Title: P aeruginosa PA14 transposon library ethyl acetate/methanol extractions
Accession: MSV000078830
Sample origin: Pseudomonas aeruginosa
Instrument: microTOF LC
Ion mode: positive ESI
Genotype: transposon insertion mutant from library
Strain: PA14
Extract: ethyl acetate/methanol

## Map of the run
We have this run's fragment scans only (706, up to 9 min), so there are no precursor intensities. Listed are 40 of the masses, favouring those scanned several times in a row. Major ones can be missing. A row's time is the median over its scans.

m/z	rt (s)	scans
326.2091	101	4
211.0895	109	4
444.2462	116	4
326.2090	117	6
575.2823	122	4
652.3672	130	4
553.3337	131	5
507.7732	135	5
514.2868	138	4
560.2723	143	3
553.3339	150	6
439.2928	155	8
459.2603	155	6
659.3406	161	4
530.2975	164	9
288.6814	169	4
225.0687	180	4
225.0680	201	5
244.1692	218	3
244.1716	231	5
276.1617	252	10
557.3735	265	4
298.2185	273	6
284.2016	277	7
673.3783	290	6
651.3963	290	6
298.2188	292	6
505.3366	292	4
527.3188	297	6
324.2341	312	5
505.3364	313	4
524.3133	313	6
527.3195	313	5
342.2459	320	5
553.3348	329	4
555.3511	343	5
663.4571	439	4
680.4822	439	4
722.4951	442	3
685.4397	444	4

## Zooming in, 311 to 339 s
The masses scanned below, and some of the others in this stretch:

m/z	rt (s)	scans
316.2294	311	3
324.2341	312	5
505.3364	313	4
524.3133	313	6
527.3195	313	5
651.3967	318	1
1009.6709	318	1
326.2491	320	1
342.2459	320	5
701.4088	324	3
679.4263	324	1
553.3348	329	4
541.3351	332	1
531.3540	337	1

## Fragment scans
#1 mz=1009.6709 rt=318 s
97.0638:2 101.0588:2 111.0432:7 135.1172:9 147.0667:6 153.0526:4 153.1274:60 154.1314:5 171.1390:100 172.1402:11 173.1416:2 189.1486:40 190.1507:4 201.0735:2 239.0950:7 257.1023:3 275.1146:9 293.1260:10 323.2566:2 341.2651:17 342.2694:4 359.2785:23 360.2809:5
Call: Tentatively Rha-C10-C10, CCCCCCCC(CC(=O)O)OC(=O)CC(CCCCCCC)OC1OC(C)C(O)C(O)C1O or a related isomer (C26H48O9, [2M+H]+). This ion alone may not settle the call.
Peaks:
  111.0432 C6H7O2+
  135.1172 C10H15+
  147.0667 C6H11O4+
  153.1274 C10H17O+
  171.1390 C10H19O2+
  189.1486 C10H21O3+
  275.1146 C12H19O7+
  293.1260 C12H21O8+
  341.2651 C20H37O4+
  359.2785 C20H39O5+

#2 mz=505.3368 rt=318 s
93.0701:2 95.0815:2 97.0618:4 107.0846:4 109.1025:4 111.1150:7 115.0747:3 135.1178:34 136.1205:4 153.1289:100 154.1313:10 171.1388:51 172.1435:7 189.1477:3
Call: Appears at about the same time as scan 1, and the two masses fit one molecule, C26H48O9, as [2M+H]+ there and [M+H]+ here. [M+H]+ of C26H48O9; probably Rha-C10-C10, CCCCCCCC(CC(=O)O)OC(=O)CC(CCCCCCC)OC1OC(C)C(O)C(O)C1O or a near isomer.
Peaks:
  107.0846 C8H11+
  109.1025 C8H13+
  111.1150 C8H15+
  135.1178 C10H15+
  153.1289 C10H17O+
  171.1388 C10H19O2+

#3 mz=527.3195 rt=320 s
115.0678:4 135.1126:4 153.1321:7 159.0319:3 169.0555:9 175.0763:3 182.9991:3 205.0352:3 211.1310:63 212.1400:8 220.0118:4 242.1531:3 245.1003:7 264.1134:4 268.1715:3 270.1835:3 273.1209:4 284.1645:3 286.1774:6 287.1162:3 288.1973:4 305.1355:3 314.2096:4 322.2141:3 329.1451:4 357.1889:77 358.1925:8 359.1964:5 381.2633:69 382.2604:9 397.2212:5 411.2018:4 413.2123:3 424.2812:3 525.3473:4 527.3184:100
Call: Appears at about the same time as scan 2, and together they fit one molecule, C26H48O9, as [M+H]+ there and [M+Na]+ here. [M+Na]+ of C26H48O9; probably Rha-C10-C10, CCCCCCCC(CC(=O)O)OC(=O)CC(CCCCCCC)OC1OC(C)C(O)C(O)C1O or a near isomer.
Peaks:
  175.0763 C11H11O2+
  205.0352 C7H9O7+
  273.1209 C9H21O9+
  397.2212 C19H34NaO7+ loss of C7H14O2
  411.2018 C19H32NaO8+ loss of C7H16O
  413.2123 C19H34NaO8+ loss of C7H14O
  527.3184 C26H48NaO9+ precursor

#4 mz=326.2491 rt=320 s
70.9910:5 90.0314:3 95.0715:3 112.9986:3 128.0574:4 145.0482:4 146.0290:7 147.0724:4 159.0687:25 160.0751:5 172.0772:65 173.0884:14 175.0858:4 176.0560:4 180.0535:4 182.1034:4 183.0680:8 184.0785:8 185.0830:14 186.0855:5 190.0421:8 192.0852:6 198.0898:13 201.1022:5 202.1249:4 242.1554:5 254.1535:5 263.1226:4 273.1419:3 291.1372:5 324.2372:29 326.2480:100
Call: Likely formula C22H31NO ([M+H]+, ion C22H32NO+).
Peaks:
  160.0751 C10H10NO+ loss of C12H22
  172.0772 C11H10NO+ loss of C11H22
  198.0898 C13H12NO+ loss of C9H20
  202.1249 C13H16NO+ loss of C9H16
  242.1554 C16H20NO+ loss of C6H12
  254.1535 C17H20NO+ loss of C5H12
  326.2480 C22H32NO+ precursor
Chance of each structure for C22H31NO [M+H]+:
  2-[(E)-tridec-4-enyl]-1H-quinolin-4-one, CCCCCCCCC=CCCCc1cc(=O)c2ccccc2[nH]1 0.10
  3-[(E)-dodec-1-enyl]-2-methyl-1H-quinolin-4-one, CCCCCCCCCCC=Cc1c(C)[nH]c2ccccc2c1=O 0.09
  2-[(Z)-dodec-5-enyl]-1-methylquinolin-4-one, CCCCCCC=CCCCCc1cc(=O)c2ccccc2n1C 0.04
  not listed 0.77

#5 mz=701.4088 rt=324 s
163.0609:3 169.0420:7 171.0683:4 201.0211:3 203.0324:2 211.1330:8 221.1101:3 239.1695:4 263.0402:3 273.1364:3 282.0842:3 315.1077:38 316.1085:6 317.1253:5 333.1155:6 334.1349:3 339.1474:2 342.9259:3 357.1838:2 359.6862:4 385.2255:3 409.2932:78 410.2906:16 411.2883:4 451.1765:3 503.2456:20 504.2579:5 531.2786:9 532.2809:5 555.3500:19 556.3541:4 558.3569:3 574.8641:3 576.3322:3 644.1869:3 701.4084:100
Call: Tentatively CCCCCCCCCC(CC(=O)O)OC(=O)CC(CCCCCCC)OC1OC(C)C(O)C(O)C1OC1OC(C)C(O)C(O)C1O or a related isomer (C34H62O13, [M+Na]+).
Peaks:
  211.1330 C12H19O3+
  317.1253 C14H21O8+
  385.2255 C20H33O7+
  555.3500 C28H52NaO9+ loss of C6H10O4
  701.4084 C34H62NaO13+ precursor
Chance of each structure for C34H62O13 [M+Na]+:
  CCCCCCCCCC(CC(=O)O)OC(=O)CC(CCCCCCC)OC1OC(C)C(O)C(O)C1OC1OC(C)C(O)C(O)C1O 0.38
  not listed 0.62

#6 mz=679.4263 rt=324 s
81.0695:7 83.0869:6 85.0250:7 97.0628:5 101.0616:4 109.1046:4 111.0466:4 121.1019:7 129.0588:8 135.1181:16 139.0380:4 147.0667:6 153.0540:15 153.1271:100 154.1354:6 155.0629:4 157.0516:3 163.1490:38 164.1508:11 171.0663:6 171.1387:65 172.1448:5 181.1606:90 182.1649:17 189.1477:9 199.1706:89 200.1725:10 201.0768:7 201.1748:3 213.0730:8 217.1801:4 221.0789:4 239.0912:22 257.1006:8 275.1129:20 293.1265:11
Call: Appears at about the same time as scan 5, and together they fit one molecule, C34H62O13, as [M+Na]+ there and [M+H]+ here. From this scan alone: Tentatively CCCCCCCCCC(CC(=O)OC(CCCCCCC)CC(=O)O)OC1OC(C)C(O)C(O)C1OC1OC(C)C(O)C(O)C1O or a related isomer (C34H62O13, [M+H]+).
Peaks:
  81.0695 C6H9+
  83.0869 C6H11+
  121.1019 C9H13+
  135.1181 C10H15+
  139.0380 C7H7O3+
  147.0667 C6H11O4+
  153.0540 C8H9O3+
  153.1271 C10H17O+
  163.1490 C12H19+
  171.0663 C8H11O4+
  171.1387 C10H19O2+
  181.1606 C12H21O+
  189.1477 C10H21O3+
  199.1706 C12H23O2+
  201.0768 C9H13O5+
  217.1801 C12H25O3+
  239.0912 C12H15O5+
  257.1006 C12H17O6+
  275.1129 C12H19O7+
  293.1265 C12H21O8+
Chance of each structure for C34H62O13 [M+H]+:
  CCCCCCCCCC(CC(=O)OC(CCCCCCC)CC(=O)O)OC1OC(C)C(O)C(O)C1OC1OC(C)C(O)C(O)C1O 0.18
  CCCCCCCCCC(CC(=O)O)OC(=O)CC(CCCCCCC)OC1OC(C)C(O)C(O)C1OC1OC(C)C(O)C(O)C1O 0.14
  not listed 0.68

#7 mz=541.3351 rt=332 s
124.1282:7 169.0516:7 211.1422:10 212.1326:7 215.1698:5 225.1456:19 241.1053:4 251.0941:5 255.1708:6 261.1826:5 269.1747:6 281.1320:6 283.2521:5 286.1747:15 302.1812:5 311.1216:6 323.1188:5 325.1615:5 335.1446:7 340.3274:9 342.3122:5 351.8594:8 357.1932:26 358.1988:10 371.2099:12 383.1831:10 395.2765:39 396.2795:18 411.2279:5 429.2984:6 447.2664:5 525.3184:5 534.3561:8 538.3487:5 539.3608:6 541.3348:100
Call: Likely formula C27H50O9 ([M+Na]+, ion C27H50NaO9+). A better scan would help confirm this.
Peaks:
  225.1456 C11H22NaO3+
  251.0941 C13H15O5+
  325.1615 C15H26NaO6+
  357.1932 C18H29O7+
  371.2099 C19H31O7+
  395.2765 C21H40NaO5+ loss of C6H10O4
  541.3348 C27H50NaO9+ precursor
Chance of each structure for C27H50O9 [M+Na]+:
  CCCCCCCCC(CC(=O)OC(CCCCCCC)CC(=O)O)OC1OC(C)C(O)C(O)C1O 0.05
  CCCCCCCCC(CC(=O)O)OC(=O)CC(CCCCCCC)OC1OC(C)C(O)C(O)C1O (in silico) 0.05
  not listed 0.90

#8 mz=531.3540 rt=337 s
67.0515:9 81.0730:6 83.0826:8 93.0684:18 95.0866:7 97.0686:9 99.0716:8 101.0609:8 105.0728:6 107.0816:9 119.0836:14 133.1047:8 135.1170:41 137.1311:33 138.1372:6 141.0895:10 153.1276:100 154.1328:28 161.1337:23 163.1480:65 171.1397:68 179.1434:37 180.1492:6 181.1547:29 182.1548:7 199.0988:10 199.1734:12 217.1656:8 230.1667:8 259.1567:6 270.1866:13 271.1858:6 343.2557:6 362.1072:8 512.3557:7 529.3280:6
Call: Best ion formula, uncertain: C28H51O9+.
Peaks:
  93.0684 C7H9+
  95.0866 C7H11+
  101.0609 C5H9O2+
  135.1170 C10H15+
  137.1311 C10H17+
  141.0895 C8H13O2+
  153.1276 C10H17O+
  161.1337 C12H17+
  163.1480 C12H19+
  171.1397 C10H19O2+
  179.1434 C12H19O+
  259.1567 C13H23O5+

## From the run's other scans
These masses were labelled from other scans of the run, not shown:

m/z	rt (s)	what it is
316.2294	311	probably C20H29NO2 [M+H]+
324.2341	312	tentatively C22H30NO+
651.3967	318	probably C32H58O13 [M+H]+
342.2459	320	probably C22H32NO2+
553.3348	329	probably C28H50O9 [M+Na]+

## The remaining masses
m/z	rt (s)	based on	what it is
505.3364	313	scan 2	likely Rha-C10-C10 or an isomer, C26H48O9 [M+H]+
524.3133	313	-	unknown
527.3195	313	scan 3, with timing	probably [M+Na]+ of the molecule that gives 505.3364 (likely Rha-C10-C10 or an isomer)
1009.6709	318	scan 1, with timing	probably [2M+H]+ of the molecule that gives 505.3364 (likely Rha-C10-C10 or an isomer)
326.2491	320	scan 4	probably C22H31NO [M+H]+
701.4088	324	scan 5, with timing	tentatively CCCCCCCCCC(CC(=O)O)OC(=O)CC(CCCCCCC)OC1OC(C)C(O)C(O)C1OC1OC(C)C(O)C(O)C1O or an isomer, C34H62O13 [M+Na]+, though it may just be [M+Na]+ of the molecule that gives 679.4263 (C34H62O13)
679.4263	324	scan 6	tentatively CCCCCCCCCC(CC(=O)OC(CCCCCCC)CC(=O)O)OC1OC(C)C(O)C(O)C1OC1OC(C)C(O)C(O)C1O or an isomer, C34H62O13 [M+H]+
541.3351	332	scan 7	probably C27H50O9 [M+Na]+
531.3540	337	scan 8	tentatively C28H51O9+

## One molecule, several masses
- At 313 s, 3 masses probably come from one molecule, likely Rha-C10-C10 or an isomer (C26H48O9): 505.3364 [M+H]+, 527.3195 [M+Na]+ and 1009.6709 [2M+H]+.